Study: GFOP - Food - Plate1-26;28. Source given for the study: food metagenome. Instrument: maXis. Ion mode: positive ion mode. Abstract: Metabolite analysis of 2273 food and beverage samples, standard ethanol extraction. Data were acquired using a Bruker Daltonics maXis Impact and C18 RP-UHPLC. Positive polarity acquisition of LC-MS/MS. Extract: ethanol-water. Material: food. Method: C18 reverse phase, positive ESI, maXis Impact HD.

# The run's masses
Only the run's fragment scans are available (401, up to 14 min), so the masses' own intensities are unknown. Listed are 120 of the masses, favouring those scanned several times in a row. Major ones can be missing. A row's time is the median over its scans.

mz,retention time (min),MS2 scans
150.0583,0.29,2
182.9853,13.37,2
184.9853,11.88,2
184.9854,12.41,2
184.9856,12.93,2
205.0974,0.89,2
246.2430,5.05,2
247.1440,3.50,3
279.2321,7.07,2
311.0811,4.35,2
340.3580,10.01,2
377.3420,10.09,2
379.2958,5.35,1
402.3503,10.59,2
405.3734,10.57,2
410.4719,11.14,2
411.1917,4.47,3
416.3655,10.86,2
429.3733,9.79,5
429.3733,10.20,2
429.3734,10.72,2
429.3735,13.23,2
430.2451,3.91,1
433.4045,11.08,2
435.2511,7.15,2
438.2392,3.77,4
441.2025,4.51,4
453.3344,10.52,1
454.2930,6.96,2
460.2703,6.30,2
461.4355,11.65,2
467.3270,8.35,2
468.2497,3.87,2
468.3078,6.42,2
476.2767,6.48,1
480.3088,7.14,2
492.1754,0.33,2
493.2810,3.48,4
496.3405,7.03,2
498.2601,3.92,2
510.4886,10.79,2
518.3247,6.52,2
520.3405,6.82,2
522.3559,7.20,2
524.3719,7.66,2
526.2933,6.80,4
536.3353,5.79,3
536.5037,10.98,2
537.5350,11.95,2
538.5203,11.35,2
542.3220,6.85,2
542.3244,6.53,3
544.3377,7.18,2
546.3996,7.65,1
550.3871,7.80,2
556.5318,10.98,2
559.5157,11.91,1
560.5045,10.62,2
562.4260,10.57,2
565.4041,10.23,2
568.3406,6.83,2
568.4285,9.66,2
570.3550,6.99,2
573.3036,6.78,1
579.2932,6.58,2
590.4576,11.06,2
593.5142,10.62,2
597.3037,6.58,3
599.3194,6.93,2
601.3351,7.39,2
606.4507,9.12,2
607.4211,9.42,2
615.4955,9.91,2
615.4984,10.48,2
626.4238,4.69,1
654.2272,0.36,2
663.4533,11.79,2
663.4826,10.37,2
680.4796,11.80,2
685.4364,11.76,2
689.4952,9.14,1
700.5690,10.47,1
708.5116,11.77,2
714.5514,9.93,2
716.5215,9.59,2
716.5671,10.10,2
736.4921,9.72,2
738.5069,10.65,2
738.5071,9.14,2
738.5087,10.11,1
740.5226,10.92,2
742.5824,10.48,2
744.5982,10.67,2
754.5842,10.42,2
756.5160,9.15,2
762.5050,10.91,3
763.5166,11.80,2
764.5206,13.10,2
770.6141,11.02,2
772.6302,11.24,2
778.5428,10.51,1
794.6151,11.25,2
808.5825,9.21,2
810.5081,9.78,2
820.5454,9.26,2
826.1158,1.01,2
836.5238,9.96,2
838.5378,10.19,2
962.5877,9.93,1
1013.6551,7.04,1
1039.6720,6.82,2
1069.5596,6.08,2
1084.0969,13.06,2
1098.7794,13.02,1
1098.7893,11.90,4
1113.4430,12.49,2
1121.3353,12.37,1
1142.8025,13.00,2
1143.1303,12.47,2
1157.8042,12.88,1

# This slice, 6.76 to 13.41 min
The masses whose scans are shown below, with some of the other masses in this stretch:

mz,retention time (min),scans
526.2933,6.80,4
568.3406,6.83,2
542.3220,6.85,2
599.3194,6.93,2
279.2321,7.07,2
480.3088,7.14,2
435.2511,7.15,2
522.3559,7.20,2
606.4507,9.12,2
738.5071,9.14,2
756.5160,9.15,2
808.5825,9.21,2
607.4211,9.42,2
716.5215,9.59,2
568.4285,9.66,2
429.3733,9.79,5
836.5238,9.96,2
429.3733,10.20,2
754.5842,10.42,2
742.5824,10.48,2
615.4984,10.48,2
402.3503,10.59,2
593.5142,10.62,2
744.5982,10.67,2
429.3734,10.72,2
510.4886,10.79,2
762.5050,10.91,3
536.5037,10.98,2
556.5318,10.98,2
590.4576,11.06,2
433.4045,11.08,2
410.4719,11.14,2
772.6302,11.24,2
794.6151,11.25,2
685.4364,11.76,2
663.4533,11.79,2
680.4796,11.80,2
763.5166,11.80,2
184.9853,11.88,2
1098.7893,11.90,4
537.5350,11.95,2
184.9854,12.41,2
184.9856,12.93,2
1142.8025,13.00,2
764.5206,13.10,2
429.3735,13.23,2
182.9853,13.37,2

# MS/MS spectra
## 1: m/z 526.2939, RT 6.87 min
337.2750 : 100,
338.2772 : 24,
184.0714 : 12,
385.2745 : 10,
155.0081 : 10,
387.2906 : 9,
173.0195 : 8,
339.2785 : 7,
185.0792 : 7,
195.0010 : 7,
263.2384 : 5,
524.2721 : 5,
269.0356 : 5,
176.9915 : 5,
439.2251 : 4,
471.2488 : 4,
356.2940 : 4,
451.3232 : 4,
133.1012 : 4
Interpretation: The ion is C27H45NO7P+. Estimated probability 0.94. Class: Glycerophospholipids. This scan alone may not settle the call.
Peaks:
  263.2384 C18H31O+
  269.0356 C15H10O3P+
  337.2750 C21H37O3+
  356.2940 C24H38NO+
  385.2745 C25H37O3+
  387.2906 C25H39O3+
  439.2251 C23H36O6P+

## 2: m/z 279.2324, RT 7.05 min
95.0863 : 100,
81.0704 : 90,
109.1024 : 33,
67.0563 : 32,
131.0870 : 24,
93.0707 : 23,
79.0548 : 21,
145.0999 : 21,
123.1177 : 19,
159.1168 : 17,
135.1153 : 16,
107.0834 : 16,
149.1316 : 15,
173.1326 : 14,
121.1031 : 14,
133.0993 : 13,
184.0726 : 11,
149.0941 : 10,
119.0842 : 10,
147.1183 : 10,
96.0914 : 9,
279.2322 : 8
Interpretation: The ion is C18H31O2+. Estimated probability 0.98. Class: Fatty Acyls. This scan alone may not settle the call.
Peaks:
  79.0548 C6H7+
  81.0704 C6H9+
  93.0707 C7H9+
  95.0863 C7H11+
  123.1177 C9H15+
  279.2322 C18H31O2+ precursor

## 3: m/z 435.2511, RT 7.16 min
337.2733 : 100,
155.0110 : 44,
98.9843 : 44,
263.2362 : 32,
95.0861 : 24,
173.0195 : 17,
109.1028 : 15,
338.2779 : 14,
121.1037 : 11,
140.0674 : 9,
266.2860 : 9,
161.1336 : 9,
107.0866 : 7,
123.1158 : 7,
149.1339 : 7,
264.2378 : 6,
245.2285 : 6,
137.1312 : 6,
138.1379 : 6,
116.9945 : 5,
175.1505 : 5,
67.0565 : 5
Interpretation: A weak lead: LPA 18:2, C21H39O7P, [M+H]+. This scan alone may not settle the call. Estimated probability 0.50.
Peaks:
  95.0861 C7H11+
  98.9843 H4O4P+
  107.0866 C8H11+
  155.0110 C3H8O5P+
  161.1336 C12H17+
  337.2733 C21H37O3+

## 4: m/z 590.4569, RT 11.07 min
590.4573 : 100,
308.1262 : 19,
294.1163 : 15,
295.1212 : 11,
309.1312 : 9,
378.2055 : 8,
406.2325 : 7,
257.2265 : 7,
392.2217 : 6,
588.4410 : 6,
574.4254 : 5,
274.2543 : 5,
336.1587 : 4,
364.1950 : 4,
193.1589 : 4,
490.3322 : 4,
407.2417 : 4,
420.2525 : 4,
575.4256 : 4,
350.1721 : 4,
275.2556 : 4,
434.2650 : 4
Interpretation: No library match. Ranked ion formulas (unconfirmed): C32H65NO6P+ 0.11.

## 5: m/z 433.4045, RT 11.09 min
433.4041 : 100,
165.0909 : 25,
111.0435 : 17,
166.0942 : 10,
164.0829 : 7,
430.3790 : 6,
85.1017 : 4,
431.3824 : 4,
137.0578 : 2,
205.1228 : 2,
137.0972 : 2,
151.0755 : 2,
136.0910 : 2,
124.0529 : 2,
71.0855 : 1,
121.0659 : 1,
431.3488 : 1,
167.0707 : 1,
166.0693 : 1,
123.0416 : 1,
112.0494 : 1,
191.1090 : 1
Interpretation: Ion formula probably C29H53O2+. This scan alone may not settle the call. Estimated probability 0.82.
Peaks:
  71.0855 C5H11+
  85.1017 C6H13+
  111.0435 C6H7O2+
  121.0659 C8H9O+
  137.0972 C9H13O+
  151.0755 C9H11O2+
  165.0909 C10H13O2+
  433.4041 C29H53O2+ precursor

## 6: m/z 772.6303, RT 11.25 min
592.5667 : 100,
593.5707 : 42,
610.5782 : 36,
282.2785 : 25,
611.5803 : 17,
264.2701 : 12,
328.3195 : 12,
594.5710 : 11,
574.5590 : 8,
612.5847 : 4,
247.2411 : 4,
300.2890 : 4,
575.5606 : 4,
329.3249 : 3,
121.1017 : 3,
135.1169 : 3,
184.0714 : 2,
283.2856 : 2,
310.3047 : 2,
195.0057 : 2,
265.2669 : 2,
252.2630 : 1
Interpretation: Ion C44H86NO9+, likely [M+H]+ of C44H85NO9; structure open. Estimated probability 0.99. Class: Sphingolipids.
Peaks:
  264.2701 C18H34N+
  282.2785 C18H36NO+
  574.5590 C38H72NO2+
  592.5667 C38H74NO3+
  610.5782 C38H76NO4+

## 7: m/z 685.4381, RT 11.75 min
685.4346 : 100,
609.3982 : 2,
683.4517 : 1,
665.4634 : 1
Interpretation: Ion formula probably C42H63NaO4P+. This ion alone may not settle the call.

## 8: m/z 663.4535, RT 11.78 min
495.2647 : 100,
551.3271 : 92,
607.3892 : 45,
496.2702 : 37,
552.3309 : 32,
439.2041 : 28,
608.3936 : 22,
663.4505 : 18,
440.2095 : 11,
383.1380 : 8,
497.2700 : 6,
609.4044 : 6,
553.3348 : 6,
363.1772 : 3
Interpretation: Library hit: Tris(2,4-di-tert-butylphenyl)phosphate; C42H63O4P; [M+H]+; O(c1ccc(C(C)(C)C)cc1C(C)(C)C)P(=O)(Oc1ccc(C(C)(C)C)cc1C(C)(C)C)Oc1ccc(C(C)(C)C)cc1C(C)(C)C. (Organic acids and derivatives > Organic phosphoric acids and derivatives).
Peaks:
  439.2041 C26H32O4P+
  495.2647 C30H40O4P+
  551.3271 C34H48O4P+
  663.4505 C42H64O4P+ precursor

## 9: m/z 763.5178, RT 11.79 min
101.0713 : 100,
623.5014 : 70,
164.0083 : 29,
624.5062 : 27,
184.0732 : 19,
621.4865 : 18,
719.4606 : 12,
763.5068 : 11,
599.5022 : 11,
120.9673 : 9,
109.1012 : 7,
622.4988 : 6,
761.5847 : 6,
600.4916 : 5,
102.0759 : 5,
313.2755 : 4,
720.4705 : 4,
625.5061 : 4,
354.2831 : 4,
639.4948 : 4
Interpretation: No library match. No confident formula. Low-mass fragments fit 109.1012 C8H13+, 101.0713 C4H9N2O+.

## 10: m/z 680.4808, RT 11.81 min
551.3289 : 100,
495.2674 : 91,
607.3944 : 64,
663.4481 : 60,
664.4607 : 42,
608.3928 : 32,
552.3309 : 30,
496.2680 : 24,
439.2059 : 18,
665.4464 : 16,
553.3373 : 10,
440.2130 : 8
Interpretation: Comes out with scan 8, and together they fit one molecule, C42H63O4P, as [M+H]+ there and [M+NH4]+ here. Likely Tris(2,4-di-tert-butylphenyl)phosphate, CC(C)(C)c1ccc(OP(=O)(Oc2ccc(C(C)(C)C)cc2C(C)(C)C)Oc2ccc(C(C)(C)C)cc2C(C)(C)C)c(C(C)(C)C)c1 (C42H63O4P, [M+NH4]+). Estimated probability 0.80. Class: Organic phosphoric acids and derivatives.
Peaks:
  439.2059 C26H32O4P+
  495.2674 C30H40O4P+
  551.3289 C34H48O4P+
  607.3944 C38H56O4P+
  664.4607 C42H65O4P+•
Chance of each structure for C42H63O4P [M+NH4]+:
  Tris(2,4-di-tert-butylphenyl)phosphate, CC(C)(C)c1ccc(OP(=O)(Oc2ccc(C(C)(C)C)cc2C(C)(C)C)Oc2ccc(C(C)(C)C)cc2C(C)(C)C)c(C(C)(C)C)c1: 80%
  other: 20%

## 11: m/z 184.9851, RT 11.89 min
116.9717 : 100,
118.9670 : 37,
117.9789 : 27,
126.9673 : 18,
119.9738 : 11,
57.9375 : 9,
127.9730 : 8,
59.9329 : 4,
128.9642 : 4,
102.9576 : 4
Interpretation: Likely inorganic or metal-containing ion. Estimated probability 0.80.

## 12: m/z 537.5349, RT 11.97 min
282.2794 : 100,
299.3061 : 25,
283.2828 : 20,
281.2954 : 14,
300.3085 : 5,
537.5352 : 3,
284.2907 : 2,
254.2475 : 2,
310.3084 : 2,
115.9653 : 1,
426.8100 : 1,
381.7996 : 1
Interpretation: [M+H]+ of C34H68N2O2; a weak lead is N-[2-(hexadecanoylamino)ethyl]hexadecanamide, CCCCCCCCCCCCCCCC(=O)NCCNC(=O)CCCCCCCCCCCCCCC or something close to it. Estimated probability 0.68. Class: Fatty Acyls.
Peaks:
  281.2954 C18H37N2+
  282.2794 C18H36NO+
  299.3061 C18H39N2O+
  537.5352 C34H69N2O2+ precursor

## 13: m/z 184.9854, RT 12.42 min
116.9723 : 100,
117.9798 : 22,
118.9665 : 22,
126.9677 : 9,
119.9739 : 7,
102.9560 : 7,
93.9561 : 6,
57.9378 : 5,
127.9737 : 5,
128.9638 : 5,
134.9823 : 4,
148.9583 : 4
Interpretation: Likely inorganic or metal-containing ion. Estimated probability 0.80.

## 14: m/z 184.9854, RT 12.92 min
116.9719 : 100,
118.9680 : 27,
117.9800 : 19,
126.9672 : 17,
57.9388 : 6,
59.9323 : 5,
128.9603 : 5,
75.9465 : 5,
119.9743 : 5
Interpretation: Likely inorganic or metal-containing ion. Estimated probability 0.80.

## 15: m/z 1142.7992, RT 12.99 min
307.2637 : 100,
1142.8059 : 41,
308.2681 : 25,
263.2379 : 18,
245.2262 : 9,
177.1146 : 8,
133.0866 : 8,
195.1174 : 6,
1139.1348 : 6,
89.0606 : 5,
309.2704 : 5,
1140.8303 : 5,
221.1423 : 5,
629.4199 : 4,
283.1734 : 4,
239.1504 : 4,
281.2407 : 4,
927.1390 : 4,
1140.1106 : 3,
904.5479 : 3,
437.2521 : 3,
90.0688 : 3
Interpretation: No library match. No confident formula. Low-mass fragments fit 133.0866 C6H13O3+, 89.0606 C4H9O2+.

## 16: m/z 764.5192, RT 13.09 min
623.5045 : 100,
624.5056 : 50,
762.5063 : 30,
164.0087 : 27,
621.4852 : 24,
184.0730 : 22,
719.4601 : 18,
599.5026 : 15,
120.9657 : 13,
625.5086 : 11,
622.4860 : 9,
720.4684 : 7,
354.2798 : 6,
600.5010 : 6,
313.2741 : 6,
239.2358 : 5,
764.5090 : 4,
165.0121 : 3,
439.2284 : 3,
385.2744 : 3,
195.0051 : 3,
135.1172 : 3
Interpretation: Ion formula probably C43H75NO8P+. Estimated probability 0.84.
Peaks:
  184.0730 C5H15NO4P+
  313.2741 C19H37O3+
  354.2798 C24H36NO+
  599.5026 C39H67O4+
  600.5010 C38H66NO4+
  621.4852 C34H70O7P+
  623.5045 C41H67O4+

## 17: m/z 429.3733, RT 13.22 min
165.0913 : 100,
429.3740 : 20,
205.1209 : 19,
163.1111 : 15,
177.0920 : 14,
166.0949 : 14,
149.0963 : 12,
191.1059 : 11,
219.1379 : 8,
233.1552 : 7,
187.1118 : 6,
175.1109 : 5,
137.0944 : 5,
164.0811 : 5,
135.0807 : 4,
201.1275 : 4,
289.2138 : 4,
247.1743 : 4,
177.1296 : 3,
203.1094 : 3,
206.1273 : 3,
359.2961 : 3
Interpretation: The ion is C29H49O2+. This scan alone may not settle the call. Estimated probability 0.97.
Peaks:
  135.0807 C9H11O+
  149.0963 C10H13O+
  163.1111 C11H15O+
  165.0913 C10H13O2+
  177.0920 C11H13O2+
  187.1118 C13H15O+
  219.1379 C14H19O2+
  429.3740 C29H49O2+ precursor

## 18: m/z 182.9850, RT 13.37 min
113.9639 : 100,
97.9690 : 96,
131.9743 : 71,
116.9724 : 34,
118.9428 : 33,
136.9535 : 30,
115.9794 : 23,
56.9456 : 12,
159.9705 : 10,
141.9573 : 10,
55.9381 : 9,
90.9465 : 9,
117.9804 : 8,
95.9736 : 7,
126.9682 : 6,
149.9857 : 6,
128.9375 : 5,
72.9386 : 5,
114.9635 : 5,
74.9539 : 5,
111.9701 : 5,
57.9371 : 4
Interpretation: Likely inorganic or metal-containing ion. Estimated probability 0.80.

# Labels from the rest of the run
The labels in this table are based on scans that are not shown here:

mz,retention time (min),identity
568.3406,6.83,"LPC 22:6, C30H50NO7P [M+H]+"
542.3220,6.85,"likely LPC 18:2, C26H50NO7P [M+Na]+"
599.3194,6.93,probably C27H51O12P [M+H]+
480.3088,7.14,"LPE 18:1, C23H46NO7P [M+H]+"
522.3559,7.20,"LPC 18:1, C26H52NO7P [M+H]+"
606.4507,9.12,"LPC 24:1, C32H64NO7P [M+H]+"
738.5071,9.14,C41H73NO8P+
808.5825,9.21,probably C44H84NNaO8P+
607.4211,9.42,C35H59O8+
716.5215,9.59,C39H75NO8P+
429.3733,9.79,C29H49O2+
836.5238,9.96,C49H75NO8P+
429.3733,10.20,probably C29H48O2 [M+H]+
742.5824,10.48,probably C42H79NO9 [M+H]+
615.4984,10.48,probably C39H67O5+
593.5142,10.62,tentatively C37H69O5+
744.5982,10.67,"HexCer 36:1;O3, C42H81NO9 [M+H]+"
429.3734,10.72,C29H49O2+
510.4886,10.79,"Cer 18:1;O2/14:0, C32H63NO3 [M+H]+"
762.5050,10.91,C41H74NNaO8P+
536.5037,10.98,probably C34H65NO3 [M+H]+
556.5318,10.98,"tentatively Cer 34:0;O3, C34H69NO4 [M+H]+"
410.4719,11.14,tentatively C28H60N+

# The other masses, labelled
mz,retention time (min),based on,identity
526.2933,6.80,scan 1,probably C27H45NO7P+
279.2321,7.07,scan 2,probably C18H31O2+
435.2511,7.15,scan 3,"tentatively LPA 18:2, C21H39O7P [M+H]+"
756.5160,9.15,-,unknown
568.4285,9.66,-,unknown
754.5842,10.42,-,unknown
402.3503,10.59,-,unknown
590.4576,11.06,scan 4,unknown
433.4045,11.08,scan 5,tentatively C29H53O2+
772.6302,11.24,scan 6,probably C44H85NO9 [M+H]+
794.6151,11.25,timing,probably [M+Na]+ of the molecule that gives 772.6302 (C44H85NO9)
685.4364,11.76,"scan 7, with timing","probably [M+Na]+ of the molecule that gives 663.4533 (putatively Tris(2,4-di-tert-butylphenyl)phosphate), usually a lab contaminant"
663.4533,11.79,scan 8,"putatively Tris(2,4-di-tert-butylphenyl)phosphate, C42H63O4P [M+H]+, usually a lab contaminant"
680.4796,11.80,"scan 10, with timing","probably [M+NH4]+ of the molecule that gives 663.4533 (putatively Tris(2,4-di-tert-butylphenyl)phosphate), usually a lab contaminant"
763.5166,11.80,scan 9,unknown
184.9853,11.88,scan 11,probably an inorganic or metal-containing ion
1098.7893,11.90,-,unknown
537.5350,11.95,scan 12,"tentatively N-[2-(hexadecanoylamino)ethyl]hexadecanamide or an isomer, C34H68N2O2 [M+H]+, usually a lab contaminant"
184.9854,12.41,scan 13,probably an inorganic or metal-containing ion
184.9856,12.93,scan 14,probably an inorganic or metal-containing ion
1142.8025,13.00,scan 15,unknown
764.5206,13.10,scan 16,tentatively C43H75NO8P+
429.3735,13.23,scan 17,probably C29H49O2+
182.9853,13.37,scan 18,probably an inorganic or metal-containing ion

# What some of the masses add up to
- At 11.24 min, 2 masses probably come from one molecule, C44H85NO9: 772.6302 [M+H]+ and 794.6151 [M+Na]+.
- At 11.79 min, 3 masses probably come from one molecule, putatively Tris(2,4-di-tert-butylphenyl)phosphate (C42H63O4P), usually a lab contaminant: 663.4533 [M+H]+, 685.4364 [M+Na]+ and 680.4796 [M+NH4]+.